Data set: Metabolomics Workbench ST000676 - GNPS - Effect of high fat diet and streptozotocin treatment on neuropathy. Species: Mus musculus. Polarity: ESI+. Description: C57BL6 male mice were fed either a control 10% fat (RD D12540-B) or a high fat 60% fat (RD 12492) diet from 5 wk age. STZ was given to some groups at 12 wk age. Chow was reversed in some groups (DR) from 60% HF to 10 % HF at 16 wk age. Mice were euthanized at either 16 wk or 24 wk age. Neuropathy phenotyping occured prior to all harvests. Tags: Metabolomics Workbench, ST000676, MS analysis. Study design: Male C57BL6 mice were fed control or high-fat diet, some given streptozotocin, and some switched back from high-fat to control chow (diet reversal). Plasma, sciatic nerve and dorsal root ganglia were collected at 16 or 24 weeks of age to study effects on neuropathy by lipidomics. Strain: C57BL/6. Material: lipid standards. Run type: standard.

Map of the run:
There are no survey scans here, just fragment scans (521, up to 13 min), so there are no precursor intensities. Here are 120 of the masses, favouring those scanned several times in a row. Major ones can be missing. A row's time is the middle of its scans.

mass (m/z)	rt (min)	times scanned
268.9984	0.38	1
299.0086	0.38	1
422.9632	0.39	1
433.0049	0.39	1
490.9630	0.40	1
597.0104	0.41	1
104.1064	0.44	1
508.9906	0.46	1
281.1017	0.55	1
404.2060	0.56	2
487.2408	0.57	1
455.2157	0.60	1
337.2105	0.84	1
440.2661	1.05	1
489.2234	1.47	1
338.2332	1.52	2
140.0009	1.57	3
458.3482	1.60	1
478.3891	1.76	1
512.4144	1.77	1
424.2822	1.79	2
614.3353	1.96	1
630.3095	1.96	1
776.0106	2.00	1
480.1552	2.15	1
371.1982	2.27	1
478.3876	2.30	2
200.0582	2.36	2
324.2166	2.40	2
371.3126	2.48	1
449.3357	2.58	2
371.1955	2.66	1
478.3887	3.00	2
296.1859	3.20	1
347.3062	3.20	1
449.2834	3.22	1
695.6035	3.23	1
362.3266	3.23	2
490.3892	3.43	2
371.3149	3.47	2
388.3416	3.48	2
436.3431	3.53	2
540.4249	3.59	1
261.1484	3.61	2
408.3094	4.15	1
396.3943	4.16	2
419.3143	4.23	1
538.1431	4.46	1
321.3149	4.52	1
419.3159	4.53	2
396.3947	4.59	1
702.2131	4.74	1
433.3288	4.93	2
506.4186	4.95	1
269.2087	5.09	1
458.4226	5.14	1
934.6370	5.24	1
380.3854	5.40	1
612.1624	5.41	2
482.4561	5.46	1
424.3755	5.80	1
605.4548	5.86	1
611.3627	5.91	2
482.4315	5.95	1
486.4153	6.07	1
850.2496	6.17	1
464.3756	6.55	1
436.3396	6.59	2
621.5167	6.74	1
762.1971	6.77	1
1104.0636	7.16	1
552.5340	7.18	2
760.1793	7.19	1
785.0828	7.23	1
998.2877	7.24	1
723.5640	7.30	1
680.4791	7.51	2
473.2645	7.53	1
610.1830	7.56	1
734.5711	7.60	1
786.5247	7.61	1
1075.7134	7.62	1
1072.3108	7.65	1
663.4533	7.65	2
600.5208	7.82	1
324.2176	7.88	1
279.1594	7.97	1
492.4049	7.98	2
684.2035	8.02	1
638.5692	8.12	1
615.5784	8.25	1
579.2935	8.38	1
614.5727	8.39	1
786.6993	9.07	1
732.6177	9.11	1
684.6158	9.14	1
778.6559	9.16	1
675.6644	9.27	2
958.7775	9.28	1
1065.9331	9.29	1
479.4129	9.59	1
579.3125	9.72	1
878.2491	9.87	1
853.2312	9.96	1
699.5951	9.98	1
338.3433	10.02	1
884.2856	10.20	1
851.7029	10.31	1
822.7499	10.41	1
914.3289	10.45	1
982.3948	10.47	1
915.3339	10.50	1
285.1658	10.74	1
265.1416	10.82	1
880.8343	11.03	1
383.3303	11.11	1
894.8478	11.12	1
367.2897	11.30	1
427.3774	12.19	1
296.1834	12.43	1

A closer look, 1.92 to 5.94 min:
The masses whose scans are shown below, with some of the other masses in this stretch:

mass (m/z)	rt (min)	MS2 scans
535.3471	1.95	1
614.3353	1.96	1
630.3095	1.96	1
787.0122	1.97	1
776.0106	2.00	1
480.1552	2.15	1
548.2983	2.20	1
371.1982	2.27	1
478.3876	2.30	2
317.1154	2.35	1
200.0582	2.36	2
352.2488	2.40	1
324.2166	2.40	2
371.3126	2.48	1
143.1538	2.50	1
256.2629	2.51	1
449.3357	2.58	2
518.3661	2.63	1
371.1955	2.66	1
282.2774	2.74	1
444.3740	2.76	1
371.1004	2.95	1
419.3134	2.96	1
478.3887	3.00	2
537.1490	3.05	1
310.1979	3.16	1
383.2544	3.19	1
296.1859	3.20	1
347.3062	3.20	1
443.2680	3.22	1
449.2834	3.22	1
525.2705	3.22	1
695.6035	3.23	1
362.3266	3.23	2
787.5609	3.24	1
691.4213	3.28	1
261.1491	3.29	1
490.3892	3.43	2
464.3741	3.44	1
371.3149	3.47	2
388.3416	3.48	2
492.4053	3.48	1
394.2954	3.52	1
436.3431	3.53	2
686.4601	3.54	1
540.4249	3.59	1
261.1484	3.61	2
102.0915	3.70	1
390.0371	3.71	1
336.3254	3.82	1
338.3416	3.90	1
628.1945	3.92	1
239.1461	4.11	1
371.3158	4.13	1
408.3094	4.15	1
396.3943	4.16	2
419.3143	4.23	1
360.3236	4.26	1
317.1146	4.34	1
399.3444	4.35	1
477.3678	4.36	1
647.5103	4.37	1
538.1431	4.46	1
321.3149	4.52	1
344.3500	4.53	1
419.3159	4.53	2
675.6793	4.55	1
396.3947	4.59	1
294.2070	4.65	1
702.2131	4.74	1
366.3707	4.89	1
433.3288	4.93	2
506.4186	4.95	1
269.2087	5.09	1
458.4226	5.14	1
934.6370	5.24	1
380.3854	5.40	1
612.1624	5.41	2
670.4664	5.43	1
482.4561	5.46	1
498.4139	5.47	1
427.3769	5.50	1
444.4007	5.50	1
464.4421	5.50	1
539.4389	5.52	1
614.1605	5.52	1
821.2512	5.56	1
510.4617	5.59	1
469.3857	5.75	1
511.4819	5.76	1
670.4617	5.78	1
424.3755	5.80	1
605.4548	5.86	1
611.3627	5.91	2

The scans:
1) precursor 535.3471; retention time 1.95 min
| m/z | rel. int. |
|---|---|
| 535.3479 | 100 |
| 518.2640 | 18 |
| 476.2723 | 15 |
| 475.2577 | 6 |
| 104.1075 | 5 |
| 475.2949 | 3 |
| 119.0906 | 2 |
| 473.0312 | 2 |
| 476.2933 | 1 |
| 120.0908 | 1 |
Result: Best ion formula, uncertain: C24H53N2NaO7P+. Another ion of the same compound would help confirm this.

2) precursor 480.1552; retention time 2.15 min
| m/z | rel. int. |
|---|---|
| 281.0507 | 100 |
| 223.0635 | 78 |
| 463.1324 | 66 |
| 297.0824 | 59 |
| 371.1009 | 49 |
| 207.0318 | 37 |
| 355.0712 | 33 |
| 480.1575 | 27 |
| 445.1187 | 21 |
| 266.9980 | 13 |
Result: Mass differences fit NH3 to 463.1324, H2O + NH3 to 445.1187.

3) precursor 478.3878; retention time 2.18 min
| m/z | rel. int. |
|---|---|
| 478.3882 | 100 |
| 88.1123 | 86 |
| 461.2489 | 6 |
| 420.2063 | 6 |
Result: Composition C29H52NO4+; not identified further. This scan alone may not settle the call.
Peaks: 88.1123: C5H14N+ | 478.3882: C29H52NO4+ (precursor)

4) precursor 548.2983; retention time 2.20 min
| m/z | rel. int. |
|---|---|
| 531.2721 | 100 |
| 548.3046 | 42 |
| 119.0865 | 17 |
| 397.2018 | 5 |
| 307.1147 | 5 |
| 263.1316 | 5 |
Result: Ion C33H42NO6+, likely [M+NH4]+ of C33H38O6; structure open.
Peaks: 119.0865: C9H11+ | 307.1147: C16H19O6+ | 397.2018: C24H29O5+ (loss of C9H13NO) | 531.2721: C33H39O6+ (loss of NH3) | 548.3046: C33H42NO6+ (precursor)

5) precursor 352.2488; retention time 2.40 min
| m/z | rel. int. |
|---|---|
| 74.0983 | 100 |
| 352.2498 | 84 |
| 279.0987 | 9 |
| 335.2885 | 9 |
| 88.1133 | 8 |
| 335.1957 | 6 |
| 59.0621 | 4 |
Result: Composition C20H34NO4+; not identified further. This scan alone may not settle the call.

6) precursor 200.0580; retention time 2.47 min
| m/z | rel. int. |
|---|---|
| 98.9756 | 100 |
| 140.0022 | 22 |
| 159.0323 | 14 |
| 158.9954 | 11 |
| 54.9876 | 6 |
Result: Likely calcium adduct ion: CaC7H14NO3+.

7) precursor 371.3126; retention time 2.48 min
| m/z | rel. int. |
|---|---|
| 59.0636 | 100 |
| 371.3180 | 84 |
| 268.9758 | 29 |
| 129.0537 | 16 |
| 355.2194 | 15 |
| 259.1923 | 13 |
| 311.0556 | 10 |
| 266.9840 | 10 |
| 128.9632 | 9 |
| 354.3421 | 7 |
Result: Composition C22H43O4+; not identified further. This scan alone may not settle the call.

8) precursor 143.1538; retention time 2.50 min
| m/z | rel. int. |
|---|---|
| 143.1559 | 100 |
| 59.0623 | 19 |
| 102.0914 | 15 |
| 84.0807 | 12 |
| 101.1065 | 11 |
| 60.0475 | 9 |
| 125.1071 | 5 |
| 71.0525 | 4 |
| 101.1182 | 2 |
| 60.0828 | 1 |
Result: Mass differences fit C3H6 to 101.1065, C3H9N to 84.0807. Small ions: 101.1065 C5H13N2+, 84.0807 C5H10N+. Commonly read as 84.0807 (lysine or pipecolate immonium), though other structures fit.

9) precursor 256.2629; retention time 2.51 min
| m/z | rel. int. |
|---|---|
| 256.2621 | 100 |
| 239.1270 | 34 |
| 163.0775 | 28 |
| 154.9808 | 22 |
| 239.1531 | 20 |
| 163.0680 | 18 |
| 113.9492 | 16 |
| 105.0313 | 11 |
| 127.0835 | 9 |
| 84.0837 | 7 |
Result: Best ion formula, uncertain: C16H34NO+. Another ion of the same compound would help confirm this.

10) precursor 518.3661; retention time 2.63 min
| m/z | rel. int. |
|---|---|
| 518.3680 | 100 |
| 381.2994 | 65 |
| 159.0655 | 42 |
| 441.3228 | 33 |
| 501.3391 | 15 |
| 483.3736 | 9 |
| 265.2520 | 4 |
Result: Tentatively 2,3-diacetyloxypropyl 12-acetyloxyoctadecanoate, CCCCCCC(CCCCCCCCCCC(=O)OCC(COC(C)=O)OC(C)=O)OC(C)=O or a related isomer (C27H48O8, [M+NH4]+).
Possible structures for C27H48O8 [M+NH4]+ (probability): 2,3-diacetyloxypropyl 12-acetyloxyoctadecanoate, CCCCCCC(CCCCCCCCCCC(=O)OCC(COC(C)=O)OC(C)=O)OC(C)=O (39%) | 1,3-diacetyloxypropan-2-yl 12-acetyloxyoctadecanoate, CCCCCCC(CCCCCCCCCCC(=O)OC(COC(C)=O)COC(C)=O)OC(C)=O (7%) | 2,3-diacetyloxypropyl 10-acetyloxyoctadecanoate, CCCCCCCCC(CCCCCCCCC(=O)OCC(COC(C)=O)OC(C)=O)OC(C)=O (4%) | other (50%)
Peaks: 159.0655: C7H11O4+ | 265.2520: C18H33O+ | 381.2994: C23H41O4+ (loss of C4H11NO4) | 441.3228: C25H45O6+ (loss of C2H7NO2) | 501.3391: C27H49O8+ (loss of NH3) | 518.3680: C27H52NO8+ (precursor)

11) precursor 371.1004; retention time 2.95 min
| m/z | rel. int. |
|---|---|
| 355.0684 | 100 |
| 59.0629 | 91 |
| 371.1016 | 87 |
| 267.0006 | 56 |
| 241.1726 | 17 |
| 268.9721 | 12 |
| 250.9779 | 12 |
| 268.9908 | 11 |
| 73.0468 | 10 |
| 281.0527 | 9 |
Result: Likely siloxane background ion.

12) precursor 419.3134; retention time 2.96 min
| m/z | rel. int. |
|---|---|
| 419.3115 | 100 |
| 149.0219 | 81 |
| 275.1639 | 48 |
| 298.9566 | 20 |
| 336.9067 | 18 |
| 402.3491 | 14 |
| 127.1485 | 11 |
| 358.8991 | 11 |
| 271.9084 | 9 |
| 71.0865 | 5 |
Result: Ion C26H43O4+, likely [M+H]+ of C26H42O4; structure open. Class: Benzene and substituted derivatives.
Possible structures for C26H42O4 [M+H]+ (probability): Diisononyl phthalate, CC(C)CCCCCCOC(=O)c1ccccc1C(=O)OCCCCCCC(C)C (23%) | bis(4,6-dimethylheptyl) benzene-1,2-dicarboxylate, CC(C)CC(C)CCCOC(=O)c1ccccc1C(=O)OCCCC(C)CC(C)C (5%) | bis(4,5,5-trimethylhexyl) benzene-1,2-dicarboxylate, CC(CCCOC(=O)c1ccccc1C(=O)OCCCC(C)C(C)(C)C)C(C)(C)C (5%) | bis(4,5-dimethylheptyl) benzene-1,2-dicarboxylate, CCC(C)C(C)CCCOC(=O)c1ccccc1C(=O)OCCCC(C)C(C)CC (3%) | Octyl decyl phthalate, CCCCCCCCCCOC(=O)c1ccccc1C(=O)OCCCCCCCC (3%) | other (61%)
Peaks: 71.0865: C5H11+ | 127.1485: C9H19+ | 149.0219: C8H5O3+ | 275.1639: C17H23O3+ (loss of C9H20O) | 419.3115: C26H43O4+ (precursor)

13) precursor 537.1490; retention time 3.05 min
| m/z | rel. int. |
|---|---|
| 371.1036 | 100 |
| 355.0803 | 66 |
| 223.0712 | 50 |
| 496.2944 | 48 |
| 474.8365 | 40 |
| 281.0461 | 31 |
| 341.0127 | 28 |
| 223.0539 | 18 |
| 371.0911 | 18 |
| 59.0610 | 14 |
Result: Likely siloxane background ion. This scan alone may not settle the call.

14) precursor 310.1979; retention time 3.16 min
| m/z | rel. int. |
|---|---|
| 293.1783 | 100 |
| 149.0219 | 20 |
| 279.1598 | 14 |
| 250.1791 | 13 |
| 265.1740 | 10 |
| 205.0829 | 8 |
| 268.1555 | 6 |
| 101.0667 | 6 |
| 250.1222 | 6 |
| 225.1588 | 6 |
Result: Best ion formula, uncertain: C15H29NNaO4+.

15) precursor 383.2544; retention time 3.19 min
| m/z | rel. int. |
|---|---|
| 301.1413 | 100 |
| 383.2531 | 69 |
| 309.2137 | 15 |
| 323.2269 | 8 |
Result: Composition C20H40KO4+; not identified further. Another ion of the same compound would help confirm this.

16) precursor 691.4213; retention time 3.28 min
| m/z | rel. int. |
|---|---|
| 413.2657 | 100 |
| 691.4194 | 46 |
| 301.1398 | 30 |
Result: Best ion formula, uncertain: C40H60NaO8+. This scan alone may not settle the call.

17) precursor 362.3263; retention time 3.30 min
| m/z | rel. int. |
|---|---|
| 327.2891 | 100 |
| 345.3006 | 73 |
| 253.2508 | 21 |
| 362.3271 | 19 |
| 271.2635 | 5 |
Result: Probably MG 17:0, C20H40O4, as [M+NH4]+.
Peaks: 253.2508: C17H33O+ | 271.2635: C17H35O2+ (loss of C3H9NO2) | 327.2891: C20H39O3+ (loss of H2O + NH3) | 345.3006: C20H41O4+ (loss of NH3) | 362.3271: C20H44NO4+ (precursor)

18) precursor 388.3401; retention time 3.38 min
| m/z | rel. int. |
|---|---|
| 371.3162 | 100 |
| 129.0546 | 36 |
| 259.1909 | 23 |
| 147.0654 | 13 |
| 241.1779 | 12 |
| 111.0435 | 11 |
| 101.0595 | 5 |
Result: [M+NH4]+ of C22H42O4, probably Di(2-ethylhexyl) adipate, CCCCC(CC)COC(=O)CCCCC(=O)OCC(CC)CCCC. Class: Fatty Acyls.
Possible structures for C22H42O4 [M+NH4]+ (probability): Di(2-ethylhexyl) adipate, CCCCC(CC)COC(=O)CCCCC(=O)OCC(CC)CCCC (85%) | Dioctyl adipate, CCCCCCCCOC(=O)CCCCC(=O)OCCCCCCCC (7%) | other (8%)
Peaks: 101.0595: C5H9O2+ | 111.0435: C6H7O2+ | 129.0546: C6H9O3+ | 147.0654: C6H11O4+ | 259.1909: C14H27O4+ (loss of C8H19N) | 371.3162: C22H43O4+ (loss of NH3)

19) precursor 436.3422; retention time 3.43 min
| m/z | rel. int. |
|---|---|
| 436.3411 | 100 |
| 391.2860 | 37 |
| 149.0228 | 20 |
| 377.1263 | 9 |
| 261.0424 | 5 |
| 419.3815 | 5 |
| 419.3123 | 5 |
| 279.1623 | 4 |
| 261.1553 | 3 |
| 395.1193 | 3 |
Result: Ion C26H46NO4+, likely [M+NH4]+ of C26H42O4; structure open. Class: Benzene and substituted derivatives. This scan alone may not settle the call.
Peaks: 149.0228: C8H5O3+ | 391.2860: C24H39O4+ (loss of C2H7N) | 419.3123: C26H43O4+ (loss of NH3) | 436.3411: C26H46NO4+ (precursor)

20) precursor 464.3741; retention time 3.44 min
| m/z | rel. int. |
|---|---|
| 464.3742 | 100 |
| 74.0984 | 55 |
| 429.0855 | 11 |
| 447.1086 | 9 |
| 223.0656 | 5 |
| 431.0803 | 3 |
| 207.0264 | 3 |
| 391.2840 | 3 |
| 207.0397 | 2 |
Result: Best ion formula, uncertain: C28H50NO4+. This scan alone may not settle the call.

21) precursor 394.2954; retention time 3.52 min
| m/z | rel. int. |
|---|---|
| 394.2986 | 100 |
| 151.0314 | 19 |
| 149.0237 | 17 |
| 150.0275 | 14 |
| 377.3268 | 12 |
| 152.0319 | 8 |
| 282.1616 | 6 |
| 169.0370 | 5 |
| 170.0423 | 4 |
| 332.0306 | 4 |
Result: Best ion formula, uncertain: C23H40NO4+. Another ion of the same compound would help confirm this.

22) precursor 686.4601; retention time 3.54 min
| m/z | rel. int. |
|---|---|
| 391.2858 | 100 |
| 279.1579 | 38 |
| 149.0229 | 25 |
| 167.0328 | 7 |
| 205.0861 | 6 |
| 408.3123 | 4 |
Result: Best ion formula, uncertain: C40H64NO8+. Another ion of the same compound would help confirm this.
Peaks: 149.0229: C8H5O3+ | 167.0328: C8H7O4+ | 205.0861: C12H13O3+ | 279.1579: C16H23O4+ | 391.2858: C24H39O4+ | 408.3123: C24H42NO4+

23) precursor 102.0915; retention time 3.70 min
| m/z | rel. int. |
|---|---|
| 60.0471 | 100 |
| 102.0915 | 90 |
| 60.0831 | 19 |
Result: Best ion formula, uncertain: C5H12NO+.

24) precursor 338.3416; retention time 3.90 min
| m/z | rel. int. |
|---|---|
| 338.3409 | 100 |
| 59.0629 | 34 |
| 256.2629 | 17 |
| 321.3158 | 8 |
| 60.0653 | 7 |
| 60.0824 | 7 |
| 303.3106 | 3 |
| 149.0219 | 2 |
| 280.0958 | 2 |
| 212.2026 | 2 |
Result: Composition C22H44NO+; not identified further.

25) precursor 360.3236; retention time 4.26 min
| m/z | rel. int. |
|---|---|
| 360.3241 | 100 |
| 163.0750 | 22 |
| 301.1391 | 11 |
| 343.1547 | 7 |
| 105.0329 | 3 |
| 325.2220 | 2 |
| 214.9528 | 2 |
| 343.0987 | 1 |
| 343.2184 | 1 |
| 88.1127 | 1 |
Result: Composition C22H43NNaO+; not identified further. Another ion of the same compound would help confirm this.

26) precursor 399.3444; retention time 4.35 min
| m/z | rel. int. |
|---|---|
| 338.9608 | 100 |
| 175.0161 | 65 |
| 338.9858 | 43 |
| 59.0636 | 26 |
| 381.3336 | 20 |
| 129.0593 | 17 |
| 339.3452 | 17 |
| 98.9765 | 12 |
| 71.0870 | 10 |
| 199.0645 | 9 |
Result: Mass differences fit H2O to 381.3336. Small ions: 71.0870 C5H11+.

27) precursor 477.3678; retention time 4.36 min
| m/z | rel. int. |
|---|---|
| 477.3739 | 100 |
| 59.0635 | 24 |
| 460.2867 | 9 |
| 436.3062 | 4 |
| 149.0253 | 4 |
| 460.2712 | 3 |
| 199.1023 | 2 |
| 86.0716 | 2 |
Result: Best ion formula, uncertain: C28H49N2O4+. Another ion of the same compound would help confirm this.

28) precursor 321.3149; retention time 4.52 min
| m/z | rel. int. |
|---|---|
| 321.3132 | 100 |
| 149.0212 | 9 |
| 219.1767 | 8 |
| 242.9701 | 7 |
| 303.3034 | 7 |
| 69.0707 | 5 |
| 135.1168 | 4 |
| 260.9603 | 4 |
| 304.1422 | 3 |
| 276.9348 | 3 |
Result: Composition C22H41O+; not identified further. This scan alone may not settle the call.

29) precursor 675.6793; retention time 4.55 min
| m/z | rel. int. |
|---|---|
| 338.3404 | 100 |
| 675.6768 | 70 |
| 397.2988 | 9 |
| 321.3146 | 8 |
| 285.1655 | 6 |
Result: Best ion formula, uncertain: C44H87N2O2+. This scan alone may not settle the call.
Peaks: 321.3146: C22H41O+ | 338.3404: C22H44NO+ | 675.6768: C44H87N2O2+ (precursor)

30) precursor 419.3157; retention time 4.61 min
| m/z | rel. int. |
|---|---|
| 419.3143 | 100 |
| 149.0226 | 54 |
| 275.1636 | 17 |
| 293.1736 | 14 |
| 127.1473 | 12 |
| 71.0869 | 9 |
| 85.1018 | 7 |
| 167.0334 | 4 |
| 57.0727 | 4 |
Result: Likely Diisononyl phthalate, CC(C)CCCCCCOC(=O)c1ccccc1C(=O)OCCCCCCC(C)C or a close isomer (C26H42O4, [M+H]+). Class: Benzene and substituted derivatives.
Peaks: 71.0869: C5H11+ | 85.1018: C6H13+ | 127.1473: C9H19+ | 149.0226: C8H5O3+ | 167.0334: C8H7O4+ | 275.1636: C17H23O3+ (loss of C9H20O) | 293.1736: C17H25O4+ (loss of C9H18) | 419.3143: C26H43O4+ (precursor)

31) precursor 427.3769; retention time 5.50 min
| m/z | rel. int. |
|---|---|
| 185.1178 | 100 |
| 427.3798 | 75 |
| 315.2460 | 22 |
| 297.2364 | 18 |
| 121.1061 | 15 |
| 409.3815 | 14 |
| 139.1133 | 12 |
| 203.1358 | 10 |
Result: Ion C26H51O4+, likely [M+H]+ of C26H50O4; structure open. Class: Fatty Acyls. This scan alone may not settle the call.
Possible structures for C26H50O4 [M+H]+ (probability): bis (2ethylhexyl) sebacate, CCCCC(CC)COC(=O)CCCCCCCCC(=O)OCC(CC)CCCC (6%) | Dioctyl sebacate, CCCCCCCCOC(=O)CCCCCCCCC(=O)OCCCCCCCC (5%) | other (89%)
Peaks: 139.1133: C9H15O+ | 185.1178: C10H17O3+ | 427.3798: C26H51O4+ (precursor)

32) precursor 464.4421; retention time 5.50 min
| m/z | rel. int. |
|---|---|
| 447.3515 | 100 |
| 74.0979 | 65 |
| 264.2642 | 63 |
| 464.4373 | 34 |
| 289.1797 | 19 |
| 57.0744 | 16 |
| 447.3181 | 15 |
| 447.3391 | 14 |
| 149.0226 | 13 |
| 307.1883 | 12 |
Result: Small ions: 74.0979 C4H12N+.

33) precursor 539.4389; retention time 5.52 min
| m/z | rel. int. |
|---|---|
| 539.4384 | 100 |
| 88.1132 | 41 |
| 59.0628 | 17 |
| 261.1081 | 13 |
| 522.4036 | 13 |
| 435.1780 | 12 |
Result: Composition C31H59N2O5+; not identified further. Another ion of the same compound would help confirm this.

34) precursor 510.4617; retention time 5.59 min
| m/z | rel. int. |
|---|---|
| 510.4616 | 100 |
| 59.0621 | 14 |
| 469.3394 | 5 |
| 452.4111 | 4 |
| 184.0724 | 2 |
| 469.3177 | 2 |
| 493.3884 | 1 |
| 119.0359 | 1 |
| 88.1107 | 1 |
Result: Small ions: 88.1107 C5H14N+, 59.0621 C2H7N2+.

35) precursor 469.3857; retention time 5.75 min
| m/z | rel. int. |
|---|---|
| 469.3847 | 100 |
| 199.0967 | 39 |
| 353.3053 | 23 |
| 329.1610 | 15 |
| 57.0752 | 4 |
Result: Best ion formula, uncertain: C28H53O5+. Another ion of the same compound would help confirm this.
Peaks: 199.0967: C10H15O4+ | 353.3053: C22H41O3+ (loss of C6H12O2) | 469.3847: C28H53O5+ (precursor)

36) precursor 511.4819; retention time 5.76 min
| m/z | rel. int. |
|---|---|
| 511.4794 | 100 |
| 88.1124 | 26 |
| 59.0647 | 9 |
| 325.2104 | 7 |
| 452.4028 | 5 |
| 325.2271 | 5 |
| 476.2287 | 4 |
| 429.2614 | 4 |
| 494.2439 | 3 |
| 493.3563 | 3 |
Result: Small ions: 88.1124 C5H14N+.

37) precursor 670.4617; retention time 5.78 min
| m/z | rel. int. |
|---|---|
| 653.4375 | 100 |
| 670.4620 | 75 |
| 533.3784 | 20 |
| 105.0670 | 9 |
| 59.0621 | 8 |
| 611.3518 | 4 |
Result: Tentatively CCCCCCCCCCCCCCCCCC(=O)OCC(O)C1OC(c2ccc(C)cc2)OC2COC(c3ccc(C)cc3)OC21 or a related isomer (C40H60O7, [M+NH4]+).
Peaks: 533.3784: C32H53O6+ (loss of C8H11NO) | 653.4375: C40H61O7+ (loss of NH3) | 670.4620: C40H64NO7+ (precursor)

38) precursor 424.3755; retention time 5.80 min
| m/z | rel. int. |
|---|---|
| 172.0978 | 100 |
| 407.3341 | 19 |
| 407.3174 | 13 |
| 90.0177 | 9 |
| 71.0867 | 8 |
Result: Small ions: 71.0867 C5H11+. Formula candidates: C26H50NO3+ 0.35.

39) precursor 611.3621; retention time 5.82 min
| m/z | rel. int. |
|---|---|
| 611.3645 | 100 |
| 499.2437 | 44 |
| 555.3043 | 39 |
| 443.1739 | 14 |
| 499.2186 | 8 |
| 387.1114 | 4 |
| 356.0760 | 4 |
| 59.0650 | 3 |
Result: Best ion formula, uncertain: C40H52O3P+. Class: Benzene and substituted derivatives.
Possible structures for C40H51O3P [M+H]+ (probability): CC(C)(C)c1ccc(OP(Oc2ccc(-c3ccccc3)cc2)Oc2ccc(C(C)(C)C)cc2C(C)(C)C)c(C(C)(C)C)c1 (in silico) (10%) | other (90%)
Peaks: 387.1114: C24H20O3P+ | 443.1739: C28H28O3P+ (loss of C12H24) | 499.2437: C32H36O3P+ (loss of C8H16) | 555.3043: C36H44O3P+ (loss of C4H8) | 611.3645: C40H52O3P+ (precursor)

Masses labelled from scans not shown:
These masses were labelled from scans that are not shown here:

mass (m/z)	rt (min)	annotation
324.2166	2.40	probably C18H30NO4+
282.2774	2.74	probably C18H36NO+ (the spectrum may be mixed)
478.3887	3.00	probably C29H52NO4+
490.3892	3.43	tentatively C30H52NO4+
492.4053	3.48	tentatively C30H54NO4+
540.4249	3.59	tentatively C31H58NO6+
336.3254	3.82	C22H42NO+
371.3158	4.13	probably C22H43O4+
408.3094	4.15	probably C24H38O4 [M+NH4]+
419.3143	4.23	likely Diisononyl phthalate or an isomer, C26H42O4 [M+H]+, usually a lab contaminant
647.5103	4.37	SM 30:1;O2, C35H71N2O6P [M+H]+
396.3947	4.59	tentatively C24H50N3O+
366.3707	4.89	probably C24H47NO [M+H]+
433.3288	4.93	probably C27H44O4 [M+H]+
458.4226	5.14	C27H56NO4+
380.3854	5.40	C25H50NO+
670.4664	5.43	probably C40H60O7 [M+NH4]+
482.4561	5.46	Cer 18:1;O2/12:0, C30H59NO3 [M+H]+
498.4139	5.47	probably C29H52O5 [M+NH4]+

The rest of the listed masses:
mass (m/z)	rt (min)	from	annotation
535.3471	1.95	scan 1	tentatively C24H53N2NaO7P+
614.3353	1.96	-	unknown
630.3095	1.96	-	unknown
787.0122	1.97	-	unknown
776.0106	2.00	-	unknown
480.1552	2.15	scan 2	unknown
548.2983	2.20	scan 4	probably C33H38O6 [M+NH4]+
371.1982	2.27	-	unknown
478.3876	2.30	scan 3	probably C29H52NO4+
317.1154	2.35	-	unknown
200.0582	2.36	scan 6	probably a calcium adduct ion
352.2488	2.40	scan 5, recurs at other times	probably C20H34NO4+ (perhaps background, or a peak's tail)
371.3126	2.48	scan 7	probably C22H43O4+
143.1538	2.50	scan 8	unknown
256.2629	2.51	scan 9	tentatively C16H34NO+
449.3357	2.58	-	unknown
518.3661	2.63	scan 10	tentatively 2,3-diacetyloxypropyl 12-acetyloxyoctadecanoate or an isomer, C27H48O8 [M+NH4]+
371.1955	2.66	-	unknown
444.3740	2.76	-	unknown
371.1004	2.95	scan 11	probably a siloxane background ion
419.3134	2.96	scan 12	probably C26H42O4 [M+H]+
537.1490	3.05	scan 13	probably a siloxane background ion
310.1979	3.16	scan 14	tentatively C15H29NNaO4+
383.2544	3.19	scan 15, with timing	probably [M+K]+ of the molecule that gives 362.3266 (likely MG 17:0)
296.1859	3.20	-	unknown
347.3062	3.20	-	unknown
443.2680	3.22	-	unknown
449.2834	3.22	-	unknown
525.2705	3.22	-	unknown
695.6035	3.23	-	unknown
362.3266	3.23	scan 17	likely MG 17:0, C20H40O4 [M+NH4]+
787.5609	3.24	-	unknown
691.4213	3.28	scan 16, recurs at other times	tentatively C40H60NaO8+ (perhaps background, or a peak's tail)
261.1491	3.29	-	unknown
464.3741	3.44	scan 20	tentatively C28H50NO4+
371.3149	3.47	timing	probably [M+H]+ of the molecule that gives 388.3416 (likely Di(2-ethylhexyl) adipate), usually a lab contaminant
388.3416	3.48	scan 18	likely Di(2-ethylhexyl) adipate, C22H42O4 [M+NH4]+, usually a lab contaminant
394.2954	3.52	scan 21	tentatively C23H40NO4+
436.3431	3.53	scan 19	probably C26H42O4 [M+NH4]+
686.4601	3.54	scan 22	tentatively C40H64NO8+
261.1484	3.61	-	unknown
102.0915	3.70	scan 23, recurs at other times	tentatively C5H12NO+ (perhaps background, or a peak's tail)
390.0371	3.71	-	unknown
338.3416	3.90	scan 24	probably C22H44NO+
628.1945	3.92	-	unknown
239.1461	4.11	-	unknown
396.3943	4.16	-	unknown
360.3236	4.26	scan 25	probably C22H43NNaO+
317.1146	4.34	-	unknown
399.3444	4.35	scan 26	unknown
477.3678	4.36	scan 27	tentatively C28H49N2O4+
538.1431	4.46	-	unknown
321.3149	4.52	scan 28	probably C22H41O+
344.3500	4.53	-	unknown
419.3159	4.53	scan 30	likely Diisononyl phthalate or an isomer, C26H42O4 [M+H]+, usually a lab contaminant
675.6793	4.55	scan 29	tentatively C44H87N2O2+
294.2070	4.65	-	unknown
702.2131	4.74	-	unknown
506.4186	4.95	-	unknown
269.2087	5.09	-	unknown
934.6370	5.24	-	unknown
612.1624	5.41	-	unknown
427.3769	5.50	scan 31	probably C26H50O4 [M+H]+
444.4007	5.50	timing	probably [M+NH4]+ of the molecule that gives 427.3769 (C26H50O4)
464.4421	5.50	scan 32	unknown
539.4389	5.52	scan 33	probably C31H59N2O5+
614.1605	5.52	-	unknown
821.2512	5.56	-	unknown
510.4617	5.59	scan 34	unknown
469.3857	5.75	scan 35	tentatively C28H53O5+
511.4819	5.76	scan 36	unknown
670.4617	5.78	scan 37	tentatively CCCCCCCCCCCCCCCCCC(=O)OCC(O)C1OC(c2ccc(C)cc2)OC2COC(c3ccc(C)cc3)OC21 or an isomer, C40H60O7 [M+NH4]+, usually a lab contaminant
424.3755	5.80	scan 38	unknown
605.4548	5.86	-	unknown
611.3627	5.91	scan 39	tentatively C40H52O3P+

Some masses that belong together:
- At 3.23 min, 2 masses probably come from one molecule, likely MG 17:0 (C20H40O4): 362.3266 [M+NH4]+ and 383.2544 [M+K]+.
- At 3.48 min, 2 masses probably come from one molecule, likely Di(2-ethylhexyl) adipate (C22H42O4), usually a lab contaminant: 388.3416 [M+NH4]+ and 371.3149 [M+H]+.
- At 5.50 min, 2 masses probably come from one molecule, C26H50O4: 427.3769 [M+H]+ and 444.4007 [M+NH4]+.